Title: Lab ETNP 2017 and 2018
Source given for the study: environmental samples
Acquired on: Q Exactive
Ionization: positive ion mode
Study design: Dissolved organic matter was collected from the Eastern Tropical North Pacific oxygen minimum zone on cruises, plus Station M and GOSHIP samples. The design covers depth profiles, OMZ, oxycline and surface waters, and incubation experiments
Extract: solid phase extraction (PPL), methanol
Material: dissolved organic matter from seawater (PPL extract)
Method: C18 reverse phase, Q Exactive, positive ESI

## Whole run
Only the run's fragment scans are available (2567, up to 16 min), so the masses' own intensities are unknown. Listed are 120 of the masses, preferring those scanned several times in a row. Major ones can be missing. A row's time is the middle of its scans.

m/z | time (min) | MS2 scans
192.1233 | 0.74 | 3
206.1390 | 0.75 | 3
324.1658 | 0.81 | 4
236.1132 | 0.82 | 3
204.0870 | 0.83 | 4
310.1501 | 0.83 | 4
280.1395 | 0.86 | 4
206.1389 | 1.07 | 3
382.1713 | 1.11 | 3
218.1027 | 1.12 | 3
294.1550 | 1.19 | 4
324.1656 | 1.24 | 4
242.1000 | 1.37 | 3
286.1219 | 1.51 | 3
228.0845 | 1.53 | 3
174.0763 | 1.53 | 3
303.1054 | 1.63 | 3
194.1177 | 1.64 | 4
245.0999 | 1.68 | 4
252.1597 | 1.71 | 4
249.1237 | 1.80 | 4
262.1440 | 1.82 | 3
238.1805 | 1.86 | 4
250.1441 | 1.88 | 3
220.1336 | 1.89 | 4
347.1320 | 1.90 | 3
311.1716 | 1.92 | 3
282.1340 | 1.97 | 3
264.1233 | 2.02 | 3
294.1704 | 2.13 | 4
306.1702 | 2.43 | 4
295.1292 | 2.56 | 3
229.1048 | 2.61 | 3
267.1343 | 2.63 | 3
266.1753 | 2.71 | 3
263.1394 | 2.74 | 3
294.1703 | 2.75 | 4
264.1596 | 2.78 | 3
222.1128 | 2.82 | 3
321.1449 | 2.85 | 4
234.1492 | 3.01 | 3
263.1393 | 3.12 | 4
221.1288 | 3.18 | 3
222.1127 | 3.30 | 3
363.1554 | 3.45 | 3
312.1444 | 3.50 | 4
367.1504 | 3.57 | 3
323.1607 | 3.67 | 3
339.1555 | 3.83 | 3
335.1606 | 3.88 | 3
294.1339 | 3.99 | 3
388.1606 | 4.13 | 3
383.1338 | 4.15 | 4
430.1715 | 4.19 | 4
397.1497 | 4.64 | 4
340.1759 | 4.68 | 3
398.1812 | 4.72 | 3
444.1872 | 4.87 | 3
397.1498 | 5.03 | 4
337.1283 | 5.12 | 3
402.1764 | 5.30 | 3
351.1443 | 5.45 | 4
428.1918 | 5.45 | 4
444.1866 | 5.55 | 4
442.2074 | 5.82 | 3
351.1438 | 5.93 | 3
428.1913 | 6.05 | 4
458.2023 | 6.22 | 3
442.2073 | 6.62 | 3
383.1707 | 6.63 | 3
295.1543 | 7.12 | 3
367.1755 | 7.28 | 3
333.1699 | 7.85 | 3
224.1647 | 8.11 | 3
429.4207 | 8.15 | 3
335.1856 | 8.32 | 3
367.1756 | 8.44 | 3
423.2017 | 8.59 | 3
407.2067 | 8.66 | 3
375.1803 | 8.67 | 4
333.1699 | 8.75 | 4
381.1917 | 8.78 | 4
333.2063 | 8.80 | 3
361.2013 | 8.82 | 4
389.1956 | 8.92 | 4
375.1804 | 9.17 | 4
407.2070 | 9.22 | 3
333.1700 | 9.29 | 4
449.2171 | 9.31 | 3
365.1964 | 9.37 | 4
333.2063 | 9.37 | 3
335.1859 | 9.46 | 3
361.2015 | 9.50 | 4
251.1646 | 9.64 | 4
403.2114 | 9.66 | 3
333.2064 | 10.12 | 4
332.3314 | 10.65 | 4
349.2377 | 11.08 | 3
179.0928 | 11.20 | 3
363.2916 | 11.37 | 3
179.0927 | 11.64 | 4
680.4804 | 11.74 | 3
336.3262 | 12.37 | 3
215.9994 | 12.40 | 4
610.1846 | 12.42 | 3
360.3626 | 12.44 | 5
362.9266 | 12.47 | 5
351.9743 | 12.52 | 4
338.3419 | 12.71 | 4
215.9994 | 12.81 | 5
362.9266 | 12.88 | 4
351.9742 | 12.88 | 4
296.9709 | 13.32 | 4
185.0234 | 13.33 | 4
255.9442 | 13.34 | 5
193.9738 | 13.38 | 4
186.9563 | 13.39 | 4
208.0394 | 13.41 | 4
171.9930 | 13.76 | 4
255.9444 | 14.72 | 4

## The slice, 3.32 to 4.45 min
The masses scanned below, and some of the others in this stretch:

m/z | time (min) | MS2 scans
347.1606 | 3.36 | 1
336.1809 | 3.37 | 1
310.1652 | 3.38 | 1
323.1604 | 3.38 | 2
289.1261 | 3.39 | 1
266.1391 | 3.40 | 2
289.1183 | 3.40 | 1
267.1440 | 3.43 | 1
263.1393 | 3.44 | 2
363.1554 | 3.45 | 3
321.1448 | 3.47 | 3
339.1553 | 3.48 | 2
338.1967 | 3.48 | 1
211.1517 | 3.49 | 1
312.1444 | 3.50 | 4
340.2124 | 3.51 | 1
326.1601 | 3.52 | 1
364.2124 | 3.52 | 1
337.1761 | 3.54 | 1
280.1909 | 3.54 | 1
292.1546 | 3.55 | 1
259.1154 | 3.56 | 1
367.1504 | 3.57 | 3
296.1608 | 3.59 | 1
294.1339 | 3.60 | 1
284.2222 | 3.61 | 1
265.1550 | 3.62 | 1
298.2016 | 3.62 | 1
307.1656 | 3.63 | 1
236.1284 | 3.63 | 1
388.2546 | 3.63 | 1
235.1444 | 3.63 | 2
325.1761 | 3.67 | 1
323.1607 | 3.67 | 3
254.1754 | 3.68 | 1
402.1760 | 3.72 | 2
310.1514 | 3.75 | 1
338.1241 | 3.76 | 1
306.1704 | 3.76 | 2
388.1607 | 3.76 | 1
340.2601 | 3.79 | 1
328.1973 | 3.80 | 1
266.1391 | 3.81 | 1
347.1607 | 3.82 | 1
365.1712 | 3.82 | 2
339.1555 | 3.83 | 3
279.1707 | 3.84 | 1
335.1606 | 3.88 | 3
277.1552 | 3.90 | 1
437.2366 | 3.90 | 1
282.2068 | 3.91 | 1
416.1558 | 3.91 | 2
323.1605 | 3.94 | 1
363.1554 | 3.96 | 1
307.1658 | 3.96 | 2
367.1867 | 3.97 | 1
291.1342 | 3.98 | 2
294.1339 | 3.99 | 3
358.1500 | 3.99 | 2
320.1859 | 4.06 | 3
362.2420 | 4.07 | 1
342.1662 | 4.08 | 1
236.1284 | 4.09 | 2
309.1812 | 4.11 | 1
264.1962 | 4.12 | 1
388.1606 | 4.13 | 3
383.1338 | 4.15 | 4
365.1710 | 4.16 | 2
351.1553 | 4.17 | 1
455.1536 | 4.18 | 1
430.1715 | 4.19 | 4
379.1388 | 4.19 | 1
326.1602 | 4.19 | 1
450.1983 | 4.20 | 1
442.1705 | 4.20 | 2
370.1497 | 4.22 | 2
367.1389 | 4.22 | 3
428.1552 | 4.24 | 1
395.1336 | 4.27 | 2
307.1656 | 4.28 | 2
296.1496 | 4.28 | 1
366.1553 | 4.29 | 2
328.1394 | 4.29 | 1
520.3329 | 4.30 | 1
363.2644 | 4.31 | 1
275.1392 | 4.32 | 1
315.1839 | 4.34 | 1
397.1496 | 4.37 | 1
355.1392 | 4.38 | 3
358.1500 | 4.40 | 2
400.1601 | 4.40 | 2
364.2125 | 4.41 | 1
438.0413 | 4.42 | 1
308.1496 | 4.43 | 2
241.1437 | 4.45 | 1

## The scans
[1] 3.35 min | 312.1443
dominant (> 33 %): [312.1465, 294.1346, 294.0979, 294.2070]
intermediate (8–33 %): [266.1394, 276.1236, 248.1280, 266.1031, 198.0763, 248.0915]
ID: Precursor loses H2O to 294.1346, 2 H2O to 276.1236, CH2O2 to 266.1394, CH2O2 + H2O to 248.1280. Likely formula C15H21NO6 ([M+H]+, ion C15H22NO6+). (p = 0.88).
Candidates for C15H21NO6 [M+H]+, with the chance of each: 28% Domoic acid, CC(=CC=CC(C)C(=O)O)C1CNC(C(=O)O)C1CC(=O)O; 72% other

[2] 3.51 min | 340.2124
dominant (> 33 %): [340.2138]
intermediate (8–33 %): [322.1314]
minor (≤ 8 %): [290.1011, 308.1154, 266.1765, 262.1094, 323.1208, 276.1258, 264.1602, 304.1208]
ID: Ion formula probably C18H30NO5+. This ion alone may not settle the call.

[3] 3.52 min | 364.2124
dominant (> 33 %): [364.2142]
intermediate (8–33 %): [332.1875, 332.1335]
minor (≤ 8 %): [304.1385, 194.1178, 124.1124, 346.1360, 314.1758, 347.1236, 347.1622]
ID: Precursor loses CH4O to 332.1875. Likely formula C20H29NO5 ([M+H]+, ion C20H30NO5+).

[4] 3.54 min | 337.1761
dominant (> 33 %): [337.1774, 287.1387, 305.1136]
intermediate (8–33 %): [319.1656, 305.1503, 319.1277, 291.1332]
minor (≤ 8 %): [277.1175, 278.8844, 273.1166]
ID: Precursor loses H2O to 319.1656, CH4O to 305.1503, C2H6O to 291.1332. Ion formula probably C17H25N2O5+. This spectrum alone may not be enough to confirm it. (p = 0.65)

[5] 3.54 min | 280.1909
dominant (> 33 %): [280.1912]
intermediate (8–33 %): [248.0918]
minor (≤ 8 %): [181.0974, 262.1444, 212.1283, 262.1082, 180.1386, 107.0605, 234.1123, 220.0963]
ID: Precursor loses C5H8 to 212.1283. Ion formula probably C16H26NO3+. This scan alone may not settle the call.

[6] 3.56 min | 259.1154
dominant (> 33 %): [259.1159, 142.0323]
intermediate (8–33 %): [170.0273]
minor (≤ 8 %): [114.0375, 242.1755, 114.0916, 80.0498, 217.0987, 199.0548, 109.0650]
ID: Composition C10H20NaO6+; not identified further. This ion alone may not settle the call.

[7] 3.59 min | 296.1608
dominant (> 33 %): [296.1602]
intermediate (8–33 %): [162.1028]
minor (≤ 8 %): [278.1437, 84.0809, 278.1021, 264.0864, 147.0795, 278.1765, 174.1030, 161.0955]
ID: Likely formula C14H21N3O4 ([M+H]+, ion C14H22N3O4+). This scan alone may not settle the call. (p = 0.73).
Candidates for C14H21N3O4 [M+H]+, with the chance of each: 17% Cc1cc2nc(N)n(CC(O)C(O)C(O)CO)c2cc1C (in silico); 83% other

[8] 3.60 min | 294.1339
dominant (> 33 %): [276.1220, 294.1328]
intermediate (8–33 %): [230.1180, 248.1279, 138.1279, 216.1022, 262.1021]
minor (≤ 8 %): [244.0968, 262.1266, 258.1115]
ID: Precursor loses CH2O2 to 248.1279, CH2O2 + H2O to 230.1180. Composition C15H20NO5+; not identified further. This scan alone may not settle the call.

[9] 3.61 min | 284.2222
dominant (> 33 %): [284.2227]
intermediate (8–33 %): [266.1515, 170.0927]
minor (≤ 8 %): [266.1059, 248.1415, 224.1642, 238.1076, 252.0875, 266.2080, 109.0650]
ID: Ion formula probably C16H30NO3+. This ion alone may not settle the call.

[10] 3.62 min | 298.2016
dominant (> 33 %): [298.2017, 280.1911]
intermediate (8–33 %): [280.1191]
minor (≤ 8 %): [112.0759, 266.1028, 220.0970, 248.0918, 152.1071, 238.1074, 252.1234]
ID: Precursor loses H2O to 280.1911. Likely formula C16H27NO4 ([M+H]+, ion C16H28NO4+). (p = 0.85)

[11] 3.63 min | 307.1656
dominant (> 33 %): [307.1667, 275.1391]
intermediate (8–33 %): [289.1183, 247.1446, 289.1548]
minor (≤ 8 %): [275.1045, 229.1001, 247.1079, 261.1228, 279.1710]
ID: Precursor loses H2O to 289.1548, CH4O to 275.1391, C2H6O to 261.1228, C2H4O2 to 247.1446. Ion formula probably C16H23N2O4+. (p = 0.75)

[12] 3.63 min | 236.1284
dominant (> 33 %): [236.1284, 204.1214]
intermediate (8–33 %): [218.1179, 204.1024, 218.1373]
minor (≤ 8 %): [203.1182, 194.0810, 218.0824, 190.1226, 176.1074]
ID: Precursor loses H2O to 218.1179, CH4O to 204.1024. Composition C13H18NO3+; not identified further. This scan alone may not settle the call.

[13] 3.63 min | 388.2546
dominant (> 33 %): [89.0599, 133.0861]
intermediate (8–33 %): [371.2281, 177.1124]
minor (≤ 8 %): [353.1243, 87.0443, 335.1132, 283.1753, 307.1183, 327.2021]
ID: Precursor loses NH3 to 371.2281. Likely Octaethylene glycol, OCCOCCOCCOCCOCCOCCOCCOCCO (C16H34O9, [M+NH4]+). (p = 0.89).
Candidates for C16H34O9 [M+NH4]+, with the chance of each: 89% Octaethylene glycol, OCCOCCOCCOCCOCCOCCOCCOCCO; 11% other

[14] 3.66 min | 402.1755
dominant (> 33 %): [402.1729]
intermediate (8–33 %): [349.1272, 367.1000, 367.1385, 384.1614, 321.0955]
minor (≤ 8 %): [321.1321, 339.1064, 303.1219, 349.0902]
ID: Precursor loses H2O + NH3 to 367.1385.

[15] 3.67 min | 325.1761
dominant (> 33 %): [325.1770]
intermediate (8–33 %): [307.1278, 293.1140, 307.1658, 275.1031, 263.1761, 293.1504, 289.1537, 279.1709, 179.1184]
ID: Precursor loses H2O to 307.1658, CH4O to 293.1504, CH2O2 to 279.1709, C6H10O4 to 179.1184. Likely formula C16H24N2O5 ([M+H]+, ion C16H25N2O5+). (p = 0.83)

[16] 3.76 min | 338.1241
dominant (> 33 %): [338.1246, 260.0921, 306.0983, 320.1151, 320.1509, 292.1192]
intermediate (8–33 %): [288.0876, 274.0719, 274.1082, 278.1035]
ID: Composition C16H20NO7+; not identified further. (p = 1.00)

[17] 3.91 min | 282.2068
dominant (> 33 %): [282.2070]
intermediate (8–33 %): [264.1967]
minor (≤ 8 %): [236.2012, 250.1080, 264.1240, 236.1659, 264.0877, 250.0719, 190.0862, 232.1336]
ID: Composition C16H28NO3+; not identified further. (p = 0.94)

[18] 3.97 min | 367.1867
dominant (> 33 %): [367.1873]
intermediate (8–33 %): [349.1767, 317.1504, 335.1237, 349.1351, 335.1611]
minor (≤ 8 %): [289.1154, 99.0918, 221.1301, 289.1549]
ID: Precursor loses H2O to 349.1767, CH4O to 335.1611. Ion formula probably C18H27N2O6+. (p = 0.80)

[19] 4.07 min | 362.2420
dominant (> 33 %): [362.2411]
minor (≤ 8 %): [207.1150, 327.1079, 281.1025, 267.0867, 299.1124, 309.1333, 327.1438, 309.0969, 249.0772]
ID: Composition C18H33N3NaO3+; not identified further. This ion alone may not settle the call.

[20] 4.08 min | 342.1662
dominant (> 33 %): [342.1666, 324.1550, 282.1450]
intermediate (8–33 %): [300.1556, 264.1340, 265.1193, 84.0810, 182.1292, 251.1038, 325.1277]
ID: Likely formula C15H23N3O6 ([M+H]+, ion C15H24N3O6+). (p = 0.95)

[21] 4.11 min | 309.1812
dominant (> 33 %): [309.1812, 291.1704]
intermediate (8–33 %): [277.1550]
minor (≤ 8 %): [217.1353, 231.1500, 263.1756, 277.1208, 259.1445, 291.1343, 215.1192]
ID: Precursor loses H2O to 291.1704, CH4O to 277.1550, CH2O2 to 263.1756. Ion formula probably C16H25N2O4+. (p = 0.84)

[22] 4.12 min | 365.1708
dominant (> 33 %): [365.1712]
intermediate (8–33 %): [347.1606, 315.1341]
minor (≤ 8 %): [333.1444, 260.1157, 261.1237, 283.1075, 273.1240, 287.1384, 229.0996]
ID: Precursor loses H2O to 347.1606, CH4O to 333.1444. Likely formula C18H24N2O6 ([M+H]+, ion C18H25N2O6+). (p = 0.84)

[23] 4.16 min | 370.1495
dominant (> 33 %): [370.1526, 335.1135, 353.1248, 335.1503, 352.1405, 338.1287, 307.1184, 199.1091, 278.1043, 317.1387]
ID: Precursor loses H2O + NH3 to 335.1135.

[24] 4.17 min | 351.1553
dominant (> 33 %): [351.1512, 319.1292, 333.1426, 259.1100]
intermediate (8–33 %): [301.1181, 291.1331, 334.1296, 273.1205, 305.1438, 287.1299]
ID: Precursor loses NH3 to 334.1296, CH4O to 319.1292.

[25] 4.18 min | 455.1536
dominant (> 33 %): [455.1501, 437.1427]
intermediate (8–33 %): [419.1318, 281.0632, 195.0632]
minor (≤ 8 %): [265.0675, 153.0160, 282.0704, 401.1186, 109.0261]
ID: Precursor loses H2O to 437.1427, 2 H2O to 419.1318. Formula candidates: C20H22F3N4O5+, score 0.24.

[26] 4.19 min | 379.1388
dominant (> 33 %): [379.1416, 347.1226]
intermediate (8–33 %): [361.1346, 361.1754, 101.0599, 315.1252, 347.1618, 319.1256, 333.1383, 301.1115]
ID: Fragments with one fitting formula: 101.0599 C5H9O2+.

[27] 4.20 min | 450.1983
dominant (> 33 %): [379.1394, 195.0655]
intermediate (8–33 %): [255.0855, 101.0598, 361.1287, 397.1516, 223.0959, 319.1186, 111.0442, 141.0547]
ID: Fragments with one fitting formula: 141.0547 C7H9O3+, 111.0442 C6H7O2+, 101.0598 C5H9O2+.

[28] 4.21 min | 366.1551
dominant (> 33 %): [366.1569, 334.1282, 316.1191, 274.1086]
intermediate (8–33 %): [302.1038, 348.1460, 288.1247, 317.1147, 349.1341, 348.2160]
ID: Precursor loses H2O to 348.1460, CH4O to 334.1282. Likely formula C18H23NO7 ([M+H]+, ion C18H24NO7+).

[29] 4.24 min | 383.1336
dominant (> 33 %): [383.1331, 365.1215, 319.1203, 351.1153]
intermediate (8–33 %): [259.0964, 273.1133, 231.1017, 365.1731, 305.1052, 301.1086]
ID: Likely formula C18H22O9 ([M+H]+, ion C18H23O9+). (p = 0.86)

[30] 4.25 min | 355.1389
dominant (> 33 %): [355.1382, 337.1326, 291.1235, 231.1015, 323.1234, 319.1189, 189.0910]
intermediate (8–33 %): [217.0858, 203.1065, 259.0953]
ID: Precursor loses 2 H2O to 319.1189, CH2O2 + H2O to 291.1235. Likely formula C17H22O8 ([M+H]+, ion C17H23O8+). (p = 0.93)

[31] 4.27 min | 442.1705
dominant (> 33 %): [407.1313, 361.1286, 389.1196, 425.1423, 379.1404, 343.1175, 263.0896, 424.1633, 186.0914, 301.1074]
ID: Ion formula probably C20H28NO10+. (p = 0.51)

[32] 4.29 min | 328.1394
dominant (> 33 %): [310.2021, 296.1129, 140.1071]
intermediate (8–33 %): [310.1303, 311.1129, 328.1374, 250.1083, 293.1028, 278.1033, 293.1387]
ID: Precursor loses NH3 to 311.1129, CH4O to 296.1129, H2O + NH3 to 293.1028. Likely formula C15H21NO7 ([M+H]+, ion C15H22NO7+). (p = 0.88)

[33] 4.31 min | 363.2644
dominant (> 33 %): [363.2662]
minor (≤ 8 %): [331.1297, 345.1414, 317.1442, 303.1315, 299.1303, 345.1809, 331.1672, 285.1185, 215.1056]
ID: Unassigned.

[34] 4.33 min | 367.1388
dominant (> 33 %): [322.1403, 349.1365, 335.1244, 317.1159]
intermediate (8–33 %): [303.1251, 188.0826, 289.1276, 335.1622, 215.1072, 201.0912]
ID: Unassigned.

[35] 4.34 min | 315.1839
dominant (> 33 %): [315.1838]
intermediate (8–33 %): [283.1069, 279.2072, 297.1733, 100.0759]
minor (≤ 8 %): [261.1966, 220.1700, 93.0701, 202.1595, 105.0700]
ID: Precursor loses H2O to 297.1733, HCl to 279.2072. Fragments with one fitting formula: 105.0700 C8H9+, 100.0759 C5H10NO+, 93.0701 C7H9+.

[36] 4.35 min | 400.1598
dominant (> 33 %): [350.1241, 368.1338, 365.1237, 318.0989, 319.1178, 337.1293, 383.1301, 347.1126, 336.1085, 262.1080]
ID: Precursor loses CH4O to 368.1338, H2O + NH3 to 365.1237. Ion formula probably C18H26NO9+. (p = 0.81)

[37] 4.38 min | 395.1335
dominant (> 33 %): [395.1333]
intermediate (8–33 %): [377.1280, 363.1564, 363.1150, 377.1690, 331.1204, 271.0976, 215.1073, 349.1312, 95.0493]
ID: Ion formula probably C19H23O9+.

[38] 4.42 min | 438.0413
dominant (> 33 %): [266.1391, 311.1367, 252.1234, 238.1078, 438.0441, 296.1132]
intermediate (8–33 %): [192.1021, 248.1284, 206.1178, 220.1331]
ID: Not annotated.

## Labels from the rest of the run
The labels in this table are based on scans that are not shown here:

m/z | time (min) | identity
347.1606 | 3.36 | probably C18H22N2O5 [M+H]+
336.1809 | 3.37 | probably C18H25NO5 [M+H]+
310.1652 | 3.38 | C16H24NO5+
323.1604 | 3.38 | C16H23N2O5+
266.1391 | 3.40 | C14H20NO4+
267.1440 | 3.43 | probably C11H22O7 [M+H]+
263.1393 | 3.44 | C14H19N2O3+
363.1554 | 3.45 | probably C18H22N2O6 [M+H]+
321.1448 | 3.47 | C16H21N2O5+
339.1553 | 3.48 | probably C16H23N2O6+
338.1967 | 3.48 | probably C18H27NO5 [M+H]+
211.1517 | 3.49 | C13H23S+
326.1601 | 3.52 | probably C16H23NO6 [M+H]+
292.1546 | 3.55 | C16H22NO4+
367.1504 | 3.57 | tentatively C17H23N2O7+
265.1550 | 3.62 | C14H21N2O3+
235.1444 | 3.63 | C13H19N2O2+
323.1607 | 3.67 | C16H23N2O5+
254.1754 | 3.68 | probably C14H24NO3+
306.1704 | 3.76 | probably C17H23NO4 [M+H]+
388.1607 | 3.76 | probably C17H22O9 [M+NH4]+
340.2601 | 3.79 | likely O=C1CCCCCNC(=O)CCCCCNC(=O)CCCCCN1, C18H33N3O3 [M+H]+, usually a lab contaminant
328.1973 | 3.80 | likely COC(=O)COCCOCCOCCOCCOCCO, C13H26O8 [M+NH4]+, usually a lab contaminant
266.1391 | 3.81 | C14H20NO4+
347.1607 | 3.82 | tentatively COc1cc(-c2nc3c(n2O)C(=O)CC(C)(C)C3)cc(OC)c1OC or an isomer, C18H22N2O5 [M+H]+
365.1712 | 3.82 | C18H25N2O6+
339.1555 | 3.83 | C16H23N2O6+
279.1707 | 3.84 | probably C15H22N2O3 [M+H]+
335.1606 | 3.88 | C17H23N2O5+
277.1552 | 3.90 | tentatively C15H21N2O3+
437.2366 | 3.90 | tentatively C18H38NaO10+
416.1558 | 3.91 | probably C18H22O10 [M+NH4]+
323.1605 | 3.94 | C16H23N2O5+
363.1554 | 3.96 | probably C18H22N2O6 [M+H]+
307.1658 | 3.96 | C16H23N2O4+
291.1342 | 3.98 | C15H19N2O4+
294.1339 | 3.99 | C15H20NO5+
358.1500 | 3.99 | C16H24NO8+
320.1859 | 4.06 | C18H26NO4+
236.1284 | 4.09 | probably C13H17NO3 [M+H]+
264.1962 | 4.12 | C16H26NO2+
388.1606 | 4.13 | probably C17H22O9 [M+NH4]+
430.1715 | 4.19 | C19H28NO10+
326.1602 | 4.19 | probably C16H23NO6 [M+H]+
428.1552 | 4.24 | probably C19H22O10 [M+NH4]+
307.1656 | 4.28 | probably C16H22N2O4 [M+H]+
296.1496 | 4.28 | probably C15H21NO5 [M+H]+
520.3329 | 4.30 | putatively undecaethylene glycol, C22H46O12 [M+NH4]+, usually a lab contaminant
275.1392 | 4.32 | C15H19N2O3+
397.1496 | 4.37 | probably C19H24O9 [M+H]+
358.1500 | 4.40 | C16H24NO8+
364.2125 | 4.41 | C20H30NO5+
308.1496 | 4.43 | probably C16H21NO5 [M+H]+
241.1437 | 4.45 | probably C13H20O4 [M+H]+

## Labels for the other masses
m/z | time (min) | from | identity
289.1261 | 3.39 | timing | probably [M+Na]+ of the molecule that gives 267.1440 (C11H22O7)
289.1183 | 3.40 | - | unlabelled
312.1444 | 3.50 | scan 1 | probably C15H21NO6 [M+H]+
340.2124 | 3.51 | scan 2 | tentatively C18H30NO5+
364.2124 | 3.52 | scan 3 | probably C20H29NO5 [M+H]+
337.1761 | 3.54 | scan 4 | tentatively C17H25N2O5+
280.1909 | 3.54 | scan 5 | tentatively C16H26NO3+
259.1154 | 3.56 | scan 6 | probably C10H20NaO6+
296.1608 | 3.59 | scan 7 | probably C14H21N3O4 [M+H]+
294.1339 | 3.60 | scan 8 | probably C15H20NO5+
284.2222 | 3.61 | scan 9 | tentatively C16H30NO3+
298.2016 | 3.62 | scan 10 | probably C16H27NO4 [M+H]+
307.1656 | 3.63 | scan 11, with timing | probably [M+H-H2O]+ of the molecule that gives 325.1761 (C16H24N2O5)
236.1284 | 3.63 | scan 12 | probably C13H18NO3+
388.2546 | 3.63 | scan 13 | likely Octaethylene glycol, C16H34O9 [M+NH4]+, usually a lab contaminant
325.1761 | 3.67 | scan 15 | probably C16H24N2O5 [M+H]+
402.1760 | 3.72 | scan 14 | unlabelled
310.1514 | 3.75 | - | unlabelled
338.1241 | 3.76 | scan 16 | C16H20NO7+
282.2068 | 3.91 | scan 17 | C16H28NO3+
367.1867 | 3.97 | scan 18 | tentatively C18H27N2O6+
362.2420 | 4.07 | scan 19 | probably C18H33N3NaO3+
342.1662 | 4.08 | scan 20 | probably C15H23N3O6 [M+H]+
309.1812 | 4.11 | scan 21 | tentatively C16H25N2O4+
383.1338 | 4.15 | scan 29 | probably C18H22O9 [M+H]+
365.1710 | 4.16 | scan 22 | probably C18H24N2O6 [M+H]+
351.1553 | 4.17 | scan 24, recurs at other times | unlabelled (perhaps background, or a peak's tail)
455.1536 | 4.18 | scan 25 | unlabelled
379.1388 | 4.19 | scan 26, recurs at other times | unlabelled (perhaps background, or a peak's tail)
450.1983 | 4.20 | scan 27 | unlabelled
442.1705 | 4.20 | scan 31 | tentatively C20H28NO10+
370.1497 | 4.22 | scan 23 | unlabelled
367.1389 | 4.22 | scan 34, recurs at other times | unlabelled (perhaps background, or a peak's tail)
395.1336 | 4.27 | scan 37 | tentatively C19H23O9+
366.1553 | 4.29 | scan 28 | probably C18H23NO7 [M+H]+
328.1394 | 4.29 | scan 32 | probably C15H21NO7 [M+H]+
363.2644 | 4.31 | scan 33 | unlabelled
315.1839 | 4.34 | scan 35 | unlabelled
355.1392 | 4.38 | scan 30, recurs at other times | probably C17H22O8 [M+H]+ (perhaps background, or a peak's tail)
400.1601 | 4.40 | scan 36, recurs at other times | tentatively C18H26NO9+ (perhaps background, or a peak's tail)
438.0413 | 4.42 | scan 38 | unlabelled

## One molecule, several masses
- At 3.43 min, 2 masses probably come from one molecule, C11H22O7: 267.1440 [M+H]+ and 289.1261 [M+Na]+.
- At 3.67 min, 2 masses probably come from one molecule, C16H24N2O5: 325.1761 [M+H]+ and 307.1656 [M+H-H2O]+.